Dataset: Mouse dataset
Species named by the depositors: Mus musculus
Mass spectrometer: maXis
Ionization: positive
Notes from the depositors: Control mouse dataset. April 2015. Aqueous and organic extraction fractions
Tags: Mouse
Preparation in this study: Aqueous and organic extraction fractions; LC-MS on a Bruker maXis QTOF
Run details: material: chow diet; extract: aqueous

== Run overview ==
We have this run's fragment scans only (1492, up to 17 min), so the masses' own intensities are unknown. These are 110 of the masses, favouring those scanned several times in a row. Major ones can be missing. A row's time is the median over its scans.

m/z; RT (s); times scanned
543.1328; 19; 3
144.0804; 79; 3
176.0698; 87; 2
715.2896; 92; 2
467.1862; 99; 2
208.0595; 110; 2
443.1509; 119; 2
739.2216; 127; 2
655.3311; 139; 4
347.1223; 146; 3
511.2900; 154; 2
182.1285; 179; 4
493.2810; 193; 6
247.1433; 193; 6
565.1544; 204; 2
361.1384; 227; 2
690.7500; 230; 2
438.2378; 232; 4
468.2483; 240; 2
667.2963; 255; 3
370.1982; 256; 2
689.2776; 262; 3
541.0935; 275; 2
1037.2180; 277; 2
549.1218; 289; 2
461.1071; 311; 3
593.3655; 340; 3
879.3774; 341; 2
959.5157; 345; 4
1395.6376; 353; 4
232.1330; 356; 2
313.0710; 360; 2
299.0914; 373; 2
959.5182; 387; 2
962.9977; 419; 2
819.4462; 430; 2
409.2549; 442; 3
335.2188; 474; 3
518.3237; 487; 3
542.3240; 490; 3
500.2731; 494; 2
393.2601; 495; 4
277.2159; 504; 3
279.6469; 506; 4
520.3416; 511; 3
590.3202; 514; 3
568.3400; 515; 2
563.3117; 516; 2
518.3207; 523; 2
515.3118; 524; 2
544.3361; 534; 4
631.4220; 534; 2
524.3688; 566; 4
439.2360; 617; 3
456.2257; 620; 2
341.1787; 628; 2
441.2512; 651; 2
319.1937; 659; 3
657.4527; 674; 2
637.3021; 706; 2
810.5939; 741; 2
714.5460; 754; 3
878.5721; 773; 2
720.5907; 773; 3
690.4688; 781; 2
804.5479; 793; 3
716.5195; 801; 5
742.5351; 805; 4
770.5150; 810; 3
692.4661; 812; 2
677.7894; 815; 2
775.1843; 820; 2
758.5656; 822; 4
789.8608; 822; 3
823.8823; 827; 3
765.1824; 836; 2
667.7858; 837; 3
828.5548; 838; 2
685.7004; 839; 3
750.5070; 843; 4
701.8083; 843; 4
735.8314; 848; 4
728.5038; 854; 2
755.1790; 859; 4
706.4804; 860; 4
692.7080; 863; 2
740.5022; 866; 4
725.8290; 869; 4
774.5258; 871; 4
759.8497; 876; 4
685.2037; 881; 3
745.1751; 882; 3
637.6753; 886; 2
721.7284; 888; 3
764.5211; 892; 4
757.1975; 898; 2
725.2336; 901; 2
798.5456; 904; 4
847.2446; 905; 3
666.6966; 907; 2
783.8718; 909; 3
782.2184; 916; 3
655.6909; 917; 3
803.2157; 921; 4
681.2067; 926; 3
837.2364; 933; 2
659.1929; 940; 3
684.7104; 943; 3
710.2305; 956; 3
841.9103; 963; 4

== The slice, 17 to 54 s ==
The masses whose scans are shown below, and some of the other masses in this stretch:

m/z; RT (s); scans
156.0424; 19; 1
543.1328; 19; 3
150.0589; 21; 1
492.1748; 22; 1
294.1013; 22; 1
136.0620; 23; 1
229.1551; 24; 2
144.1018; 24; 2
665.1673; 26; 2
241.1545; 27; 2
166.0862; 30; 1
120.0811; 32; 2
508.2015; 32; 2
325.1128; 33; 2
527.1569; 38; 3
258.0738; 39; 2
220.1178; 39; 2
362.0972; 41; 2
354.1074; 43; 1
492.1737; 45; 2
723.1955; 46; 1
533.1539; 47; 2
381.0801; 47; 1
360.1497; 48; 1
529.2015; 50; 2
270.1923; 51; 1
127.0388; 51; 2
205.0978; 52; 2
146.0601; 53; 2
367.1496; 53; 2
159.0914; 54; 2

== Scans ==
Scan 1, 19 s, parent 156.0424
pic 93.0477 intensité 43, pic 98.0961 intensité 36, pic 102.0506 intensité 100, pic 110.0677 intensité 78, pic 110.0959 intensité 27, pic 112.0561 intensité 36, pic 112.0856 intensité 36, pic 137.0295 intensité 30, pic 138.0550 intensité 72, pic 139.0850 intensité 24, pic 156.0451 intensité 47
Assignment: Unknown.

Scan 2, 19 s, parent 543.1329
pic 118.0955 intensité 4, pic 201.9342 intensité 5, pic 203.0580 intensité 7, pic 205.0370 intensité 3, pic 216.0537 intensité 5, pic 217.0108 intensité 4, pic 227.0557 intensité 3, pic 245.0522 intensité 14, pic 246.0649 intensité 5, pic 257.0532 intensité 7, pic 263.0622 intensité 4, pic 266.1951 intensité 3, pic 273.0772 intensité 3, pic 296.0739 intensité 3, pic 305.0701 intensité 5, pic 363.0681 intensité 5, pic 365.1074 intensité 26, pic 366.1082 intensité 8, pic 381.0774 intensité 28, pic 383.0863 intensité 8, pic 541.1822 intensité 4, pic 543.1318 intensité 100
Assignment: Neutral losses: C6H10O5 to 381.0774, C6H12O6 to 363.0681.

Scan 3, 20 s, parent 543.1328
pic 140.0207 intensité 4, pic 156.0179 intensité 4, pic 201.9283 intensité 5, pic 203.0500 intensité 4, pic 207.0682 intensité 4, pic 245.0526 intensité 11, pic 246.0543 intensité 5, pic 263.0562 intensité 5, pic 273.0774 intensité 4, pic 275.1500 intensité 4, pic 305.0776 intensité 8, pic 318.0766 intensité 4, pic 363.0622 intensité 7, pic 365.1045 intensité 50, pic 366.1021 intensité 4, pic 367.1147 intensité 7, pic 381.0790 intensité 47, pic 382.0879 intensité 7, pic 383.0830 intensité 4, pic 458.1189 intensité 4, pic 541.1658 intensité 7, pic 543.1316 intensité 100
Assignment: Ranked ion formulas (unconfirmed): C17H28N4O14P+ 0.10. Neutral losses: C6H10O5 to 381.0790.

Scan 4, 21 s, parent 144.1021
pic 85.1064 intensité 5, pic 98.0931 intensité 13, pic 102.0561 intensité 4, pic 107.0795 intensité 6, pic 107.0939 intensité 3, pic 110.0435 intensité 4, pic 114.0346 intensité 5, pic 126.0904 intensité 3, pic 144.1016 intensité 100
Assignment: The ion is C7H14NO2+.

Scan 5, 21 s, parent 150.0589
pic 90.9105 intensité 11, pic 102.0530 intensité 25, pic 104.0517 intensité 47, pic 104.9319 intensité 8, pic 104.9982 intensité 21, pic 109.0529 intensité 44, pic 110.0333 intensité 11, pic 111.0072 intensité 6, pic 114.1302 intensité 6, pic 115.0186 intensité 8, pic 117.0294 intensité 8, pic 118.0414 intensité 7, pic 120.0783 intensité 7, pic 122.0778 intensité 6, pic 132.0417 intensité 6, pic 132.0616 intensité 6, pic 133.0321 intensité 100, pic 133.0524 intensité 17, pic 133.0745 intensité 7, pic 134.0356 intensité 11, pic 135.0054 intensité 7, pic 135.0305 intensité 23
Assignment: Likely formula C5H11NO2S ([M+H]+, ion C5H12NO2S+).

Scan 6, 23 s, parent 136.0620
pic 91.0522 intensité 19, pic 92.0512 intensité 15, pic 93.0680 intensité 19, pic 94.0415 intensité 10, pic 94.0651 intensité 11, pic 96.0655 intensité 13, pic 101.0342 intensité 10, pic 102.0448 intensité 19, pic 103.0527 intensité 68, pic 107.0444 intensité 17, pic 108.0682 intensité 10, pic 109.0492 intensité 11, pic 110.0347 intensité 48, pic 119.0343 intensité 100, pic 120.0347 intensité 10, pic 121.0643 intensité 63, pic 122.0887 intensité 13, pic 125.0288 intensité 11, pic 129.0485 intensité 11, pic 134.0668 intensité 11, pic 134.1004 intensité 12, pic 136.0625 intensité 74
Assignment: Best ion formula, uncertain: C5H6N5+. Some main peaks are unassigned, so the spectrum may be mixed.

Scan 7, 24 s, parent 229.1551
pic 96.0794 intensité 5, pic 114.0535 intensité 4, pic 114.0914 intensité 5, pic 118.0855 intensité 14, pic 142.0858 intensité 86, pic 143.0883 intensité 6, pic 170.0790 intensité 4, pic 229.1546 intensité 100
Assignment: [M]+ of C11H21N2O3; best candidate, uncertain: Tmap, CC(C(=O)N1CCCC1C(=O)[O-])[N+](C)(C)C.
Chance of each structure: 0.66 Tmap, CC(C(=O)N1CCCC1C(=O)[O-])[N+](C)(C)C as [M]+; 0.03 C[N+](C)(C)CCC(=O)N1CCCC1C(=O)O as [M]+ (in silico); 0.31 something else
Fragment ions: 229.1546: C11H21N2O3+ (precursor); 142.0858: C7H12NO2+; 118.0855: C5H12NO2+; 114.0914: C6H12NO+; 114.0535: C5H8NO2+; 96.0794: C6H10N+

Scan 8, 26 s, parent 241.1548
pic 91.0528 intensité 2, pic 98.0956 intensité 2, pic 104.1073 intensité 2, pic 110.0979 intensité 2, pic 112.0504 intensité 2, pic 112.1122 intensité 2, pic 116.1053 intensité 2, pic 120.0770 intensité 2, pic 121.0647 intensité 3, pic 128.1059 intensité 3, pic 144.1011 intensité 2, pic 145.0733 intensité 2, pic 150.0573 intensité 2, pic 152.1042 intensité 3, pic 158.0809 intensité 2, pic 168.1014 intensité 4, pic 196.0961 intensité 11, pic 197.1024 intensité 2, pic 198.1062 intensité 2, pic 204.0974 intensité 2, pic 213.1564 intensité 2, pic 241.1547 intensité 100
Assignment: Best ion formula, uncertain: C12H21N2O3+.
Fragment ions: 241.1547: C12H21N2O3+ (precursor); 196.0961: C10H14NO3+; 168.1014: C9H14NO2+; 158.0809: C7H12NO3+; 144.1011: C7H14NO2+; 128.1059: C7H14NO+; 121.0647: C8H9O+; 116.1053: C6H14NO+; 112.1122: C7H14N+; 104.1073: C5H14NO+; 98.0956: C6H12N+; 91.0528: C7H7+

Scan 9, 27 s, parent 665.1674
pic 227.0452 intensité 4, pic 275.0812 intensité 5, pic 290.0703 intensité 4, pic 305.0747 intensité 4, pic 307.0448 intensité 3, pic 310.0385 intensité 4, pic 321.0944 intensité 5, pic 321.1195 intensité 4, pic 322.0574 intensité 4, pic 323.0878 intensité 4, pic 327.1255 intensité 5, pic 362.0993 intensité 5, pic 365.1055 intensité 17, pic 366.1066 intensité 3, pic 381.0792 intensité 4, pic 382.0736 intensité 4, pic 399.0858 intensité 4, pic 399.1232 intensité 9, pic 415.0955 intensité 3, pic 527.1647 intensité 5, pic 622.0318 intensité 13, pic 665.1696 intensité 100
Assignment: Best ion formula, uncertain: C28H34NaO17+.
Fragment ions: 665.1696: C28H34NaO17+ (precursor); 415.0955: C19H20NaO9+; 399.0858: C15H20NaO11+; 382.0736: C13H18O13+•; 362.0993: C18H18O8+•; 327.1255: C12H23O10+; 307.0448: C14H11O8+; 227.0452: C15H8NaO+

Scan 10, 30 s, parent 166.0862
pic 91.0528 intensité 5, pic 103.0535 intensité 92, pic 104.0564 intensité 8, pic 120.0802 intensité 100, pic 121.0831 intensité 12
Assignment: The ion is C9H12NO2+.
Fragment ions: 120.0802: C8H10N+; 103.0535: C8H7+; 91.0528: C7H7+

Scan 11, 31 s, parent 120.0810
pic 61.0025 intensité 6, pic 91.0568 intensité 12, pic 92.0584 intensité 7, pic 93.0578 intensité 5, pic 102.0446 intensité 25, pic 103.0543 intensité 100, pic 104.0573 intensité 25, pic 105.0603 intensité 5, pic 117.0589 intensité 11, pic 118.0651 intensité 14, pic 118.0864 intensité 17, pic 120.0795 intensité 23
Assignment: Best ion formula, uncertain: C8H10N+. This scan alone may not settle the call.

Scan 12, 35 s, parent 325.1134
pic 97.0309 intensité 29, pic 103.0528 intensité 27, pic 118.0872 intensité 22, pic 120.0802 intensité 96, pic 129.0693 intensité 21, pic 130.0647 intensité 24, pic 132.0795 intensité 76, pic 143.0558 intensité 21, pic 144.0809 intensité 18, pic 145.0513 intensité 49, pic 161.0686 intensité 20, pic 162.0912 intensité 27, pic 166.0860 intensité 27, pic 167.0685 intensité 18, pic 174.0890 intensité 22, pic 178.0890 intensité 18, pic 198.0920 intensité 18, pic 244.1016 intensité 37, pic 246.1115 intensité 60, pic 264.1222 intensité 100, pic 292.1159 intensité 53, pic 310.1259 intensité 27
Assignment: Ranked ion formulas (unconfirmed): C13H17N4O6+ 0.20. Neutral losses: C6H12O6 to 145.0513. By mass alone: 144.0809 C10H10N+, 130.0647 C9H8N+, 129.0693 C10H9+, 120.0802 C8H10N+.

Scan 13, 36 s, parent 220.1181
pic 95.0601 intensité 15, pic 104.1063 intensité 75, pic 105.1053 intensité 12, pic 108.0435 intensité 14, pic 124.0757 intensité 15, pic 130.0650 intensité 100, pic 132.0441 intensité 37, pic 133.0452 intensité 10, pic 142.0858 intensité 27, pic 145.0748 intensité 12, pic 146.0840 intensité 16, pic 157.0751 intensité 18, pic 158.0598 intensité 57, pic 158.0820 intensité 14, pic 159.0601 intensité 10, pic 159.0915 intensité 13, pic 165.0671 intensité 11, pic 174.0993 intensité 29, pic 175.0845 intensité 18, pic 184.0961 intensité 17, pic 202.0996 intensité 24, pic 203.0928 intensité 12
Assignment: Best ion formula, uncertain: C9H18NO5+. This scan alone may not settle the call.
Fragment ions: 184.0961: C9H14NO3+; 142.0858: C7H12NO2+; 132.0441: C8H6NO+; 130.0650: C9H8N+; 124.0757: C7H10NO+; 108.0435: C6H6NO+; 104.1063: C5H14NO+

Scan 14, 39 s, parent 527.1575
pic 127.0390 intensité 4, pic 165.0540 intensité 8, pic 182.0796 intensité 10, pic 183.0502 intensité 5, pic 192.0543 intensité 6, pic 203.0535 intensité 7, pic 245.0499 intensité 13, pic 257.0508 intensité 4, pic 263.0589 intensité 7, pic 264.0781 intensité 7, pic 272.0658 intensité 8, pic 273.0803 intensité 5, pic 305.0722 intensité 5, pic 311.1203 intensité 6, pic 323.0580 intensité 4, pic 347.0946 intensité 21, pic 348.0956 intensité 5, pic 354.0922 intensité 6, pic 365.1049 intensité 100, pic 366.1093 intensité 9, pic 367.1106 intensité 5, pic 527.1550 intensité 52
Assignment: [M+Na]+ of C18H32O16; probably Melezitose, OCC1OC(OC2C(O)C(CO)OC2(CO)OC2OC(CO)C(O)C(O)C2O)C(O)C(O)C1O or a near isomer.
Chance of each structure for C18H32O16 [M+Na]+: 0.48 Melezitose, OCC1OC(OC2C(O)C(CO)OC2(CO)OC2OC(CO)C(O)C(O)C2O)C(O)C(O)C1O; 0.06 OCC1OC(OC2(CO)OC(CO)C(O)C2O)C(OC2(CO)OC(CO)C(O)C2O)C(O)C1O; 0.03 OCC1OC(OC2OC(CO)C(O)C(OC3OC(CO)C(O)C(O)C3O)C2O)C(O)C(O)C1O; 0.43 something else
Fragment ions: 527.1550: C18H32NaO16+ (precursor); 365.1049: C12H22NaO11+; 347.0946: C12H20NaO10+; 305.0722: C8H17O12+; 273.0803: C8H17O10+; 263.0589: C6H15O11+; 257.0508: C7H13O10+; 245.0499: C6H13O10+; 183.0502: C5H11O7+; 165.0540: C9H9O3+; 127.0390: C6H7O3+

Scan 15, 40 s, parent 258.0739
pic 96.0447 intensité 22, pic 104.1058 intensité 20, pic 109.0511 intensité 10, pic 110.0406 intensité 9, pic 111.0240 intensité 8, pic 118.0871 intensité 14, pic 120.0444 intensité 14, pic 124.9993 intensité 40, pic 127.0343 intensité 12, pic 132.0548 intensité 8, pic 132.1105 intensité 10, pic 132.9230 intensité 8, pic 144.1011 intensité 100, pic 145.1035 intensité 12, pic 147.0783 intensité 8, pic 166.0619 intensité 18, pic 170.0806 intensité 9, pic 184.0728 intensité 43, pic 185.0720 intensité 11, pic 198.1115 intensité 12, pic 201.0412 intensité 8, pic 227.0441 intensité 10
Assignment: Neutral losses: C2H2O3 to 184.0728. By mass alone: 118.0871 C5H12NO2+, 104.1058 C5H14NO+, 96.0447 C5H6NO+.

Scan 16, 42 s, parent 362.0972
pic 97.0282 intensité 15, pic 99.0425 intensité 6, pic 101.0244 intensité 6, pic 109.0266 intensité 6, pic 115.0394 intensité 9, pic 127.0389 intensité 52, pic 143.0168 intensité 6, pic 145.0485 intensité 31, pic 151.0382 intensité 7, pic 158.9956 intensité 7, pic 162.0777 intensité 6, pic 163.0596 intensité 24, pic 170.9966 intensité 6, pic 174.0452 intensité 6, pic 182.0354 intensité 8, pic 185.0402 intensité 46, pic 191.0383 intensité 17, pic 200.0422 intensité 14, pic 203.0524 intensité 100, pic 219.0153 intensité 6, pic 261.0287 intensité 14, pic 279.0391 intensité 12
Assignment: Ranked ion formulas (unconfirmed): C12H22NNaO8P+ 0.08.

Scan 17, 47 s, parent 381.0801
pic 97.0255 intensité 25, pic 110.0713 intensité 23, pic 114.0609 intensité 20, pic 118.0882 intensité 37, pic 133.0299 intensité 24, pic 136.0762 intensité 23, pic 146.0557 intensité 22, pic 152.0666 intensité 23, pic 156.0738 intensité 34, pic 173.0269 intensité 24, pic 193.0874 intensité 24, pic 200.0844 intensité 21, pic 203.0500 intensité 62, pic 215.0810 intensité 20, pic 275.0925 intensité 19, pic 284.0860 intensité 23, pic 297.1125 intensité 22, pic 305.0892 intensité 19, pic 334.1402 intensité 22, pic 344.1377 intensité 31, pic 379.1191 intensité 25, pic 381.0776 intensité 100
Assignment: Best ion formula, uncertain: C12H22KO11+. Another ion of the same compound would help confirm this. Some main peaks are unassigned, so the spectrum may be mixed.

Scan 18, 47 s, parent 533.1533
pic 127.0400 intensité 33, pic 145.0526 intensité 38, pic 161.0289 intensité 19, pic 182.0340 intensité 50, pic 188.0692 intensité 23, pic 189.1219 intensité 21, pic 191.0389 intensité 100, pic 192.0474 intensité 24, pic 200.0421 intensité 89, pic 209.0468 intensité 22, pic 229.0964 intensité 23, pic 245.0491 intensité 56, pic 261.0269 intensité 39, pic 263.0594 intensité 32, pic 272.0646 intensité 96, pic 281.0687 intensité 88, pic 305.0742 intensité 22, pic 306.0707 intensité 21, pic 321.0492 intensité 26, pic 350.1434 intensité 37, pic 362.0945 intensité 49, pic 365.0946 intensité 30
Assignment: Neutral losses: C12H20O10 to 209.0468.

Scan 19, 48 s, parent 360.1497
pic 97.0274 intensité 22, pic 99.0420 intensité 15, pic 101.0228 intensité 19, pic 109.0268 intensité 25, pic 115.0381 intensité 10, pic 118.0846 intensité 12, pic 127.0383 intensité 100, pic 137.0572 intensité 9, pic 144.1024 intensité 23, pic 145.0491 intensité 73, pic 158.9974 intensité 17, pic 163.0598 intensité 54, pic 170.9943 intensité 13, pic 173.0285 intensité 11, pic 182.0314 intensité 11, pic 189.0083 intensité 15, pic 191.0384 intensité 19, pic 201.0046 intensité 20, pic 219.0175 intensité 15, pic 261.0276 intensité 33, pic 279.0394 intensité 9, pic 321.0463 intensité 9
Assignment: The ion is C12H26NO11+.
Fragment ions: 163.0598: C6H11O5+; 145.0491: C6H9O4+; 127.0383: C6H7O3+; 115.0381: C5H7O3+; 109.0268: C6H5O2+; 101.0228: C4H5O3+; 97.0274: C5H5O2+

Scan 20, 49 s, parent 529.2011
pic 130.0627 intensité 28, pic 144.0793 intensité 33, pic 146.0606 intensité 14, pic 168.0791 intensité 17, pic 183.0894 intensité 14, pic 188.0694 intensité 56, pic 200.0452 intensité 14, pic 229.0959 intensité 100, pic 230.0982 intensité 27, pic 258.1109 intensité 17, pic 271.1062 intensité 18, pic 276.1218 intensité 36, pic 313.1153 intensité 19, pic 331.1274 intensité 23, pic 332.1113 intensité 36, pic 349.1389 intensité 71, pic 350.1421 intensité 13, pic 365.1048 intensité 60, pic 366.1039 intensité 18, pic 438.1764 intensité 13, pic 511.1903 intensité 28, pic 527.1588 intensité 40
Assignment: Likely formula C23H32N2O12 ([M+H]+, ion C23H33N2O12+).
Fragment ions: 511.1903: C23H31N2O11+; 438.1764: C21H28NO9+; 365.1048: C14H21O11+; 349.1389: C17H21N2O6+; 332.1113: C17H18NO6+; 331.1274: C17H19N2O5+; 313.1153: C14H19NO7+•; 276.1218: C15H18NO4+; 271.1062: C15H15N2O3+; 258.1109: C15H16NO3+; 229.0959: C13H13N2O2+; 200.0452: C12H8O3+•; 188.0694: C11H10NO2+; 183.0894: C9H13NO3+•; 168.0791: C12H10N+; 146.0606: C9H8NO+; 144.0793: C10H10N+

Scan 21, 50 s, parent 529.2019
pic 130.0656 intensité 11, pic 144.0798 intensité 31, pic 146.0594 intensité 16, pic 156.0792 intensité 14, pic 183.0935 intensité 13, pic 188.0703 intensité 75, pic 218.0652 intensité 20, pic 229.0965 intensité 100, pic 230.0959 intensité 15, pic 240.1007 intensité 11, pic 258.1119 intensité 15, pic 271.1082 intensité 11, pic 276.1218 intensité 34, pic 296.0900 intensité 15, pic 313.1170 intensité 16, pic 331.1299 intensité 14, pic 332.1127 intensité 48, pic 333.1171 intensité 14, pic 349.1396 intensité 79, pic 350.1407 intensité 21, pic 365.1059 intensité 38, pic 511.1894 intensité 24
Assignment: Likely formula C23H32N2O12 ([M+H]+, ion C23H33N2O12+).
Fragment ions: 511.1894: C23H31N2O11+; 365.1059: C14H21O11+; 349.1396: C17H21N2O6+; 332.1127: C17H18NO6+; 296.0900: C14H16O7+•; 276.1218: C15H18NO4+; 271.1082: C15H15N2O3+; 258.1119: C15H16NO3+; 240.1007: C15H14NO2+; 230.0959: C17H12N+; 229.0965: C13H13N2O2+; 218.0652: C8H12NO6+; 188.0703: C11H10NO2+; 156.0792: C11H10N+; 146.0594: C9H8NO+; 144.0798: C10H10N+; 130.0656: C9H8N+

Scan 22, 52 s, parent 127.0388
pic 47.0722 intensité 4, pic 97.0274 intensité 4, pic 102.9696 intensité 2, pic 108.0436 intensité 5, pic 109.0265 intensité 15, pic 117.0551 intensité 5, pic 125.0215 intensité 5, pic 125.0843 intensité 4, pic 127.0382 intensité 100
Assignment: The ion is C6H7O3+. This scan alone may not settle the call.

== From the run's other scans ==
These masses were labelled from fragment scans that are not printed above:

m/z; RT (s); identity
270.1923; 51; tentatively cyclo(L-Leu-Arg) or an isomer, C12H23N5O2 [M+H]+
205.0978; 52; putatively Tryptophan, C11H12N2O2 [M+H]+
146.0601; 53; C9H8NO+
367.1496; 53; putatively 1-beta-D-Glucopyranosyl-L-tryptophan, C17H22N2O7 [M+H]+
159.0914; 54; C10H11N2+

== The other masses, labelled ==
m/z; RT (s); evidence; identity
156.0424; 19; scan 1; unknown
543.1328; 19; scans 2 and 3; unknown
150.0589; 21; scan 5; probably C5H11NO2S [M+H]+
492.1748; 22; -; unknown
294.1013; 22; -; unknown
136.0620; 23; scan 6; tentatively C5H6N5+ (the spectrum may be mixed)
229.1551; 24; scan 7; tentatively Tmap, C11H21N2O3 [M]+
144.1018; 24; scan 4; probably C7H14NO2+
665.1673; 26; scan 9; tentatively C28H34NaO17+
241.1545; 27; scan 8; tentatively C12H21N2O3+
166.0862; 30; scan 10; C9H12NO2+
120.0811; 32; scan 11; tentatively C8H10N+
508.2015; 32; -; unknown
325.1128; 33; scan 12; unknown
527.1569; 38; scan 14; likely Melezitose or an isomer, C18H32O16 [M+Na]+
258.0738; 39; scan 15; unknown
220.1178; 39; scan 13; tentatively C9H18NO5+
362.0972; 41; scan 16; unknown
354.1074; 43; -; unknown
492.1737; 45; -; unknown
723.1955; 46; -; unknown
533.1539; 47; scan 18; unknown
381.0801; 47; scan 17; tentatively C12H22KO11+ (the spectrum may be mixed)
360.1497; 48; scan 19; C12H26NO11+
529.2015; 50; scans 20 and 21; probably C23H32N2O12 [M+H]+
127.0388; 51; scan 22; probably C6H7O3+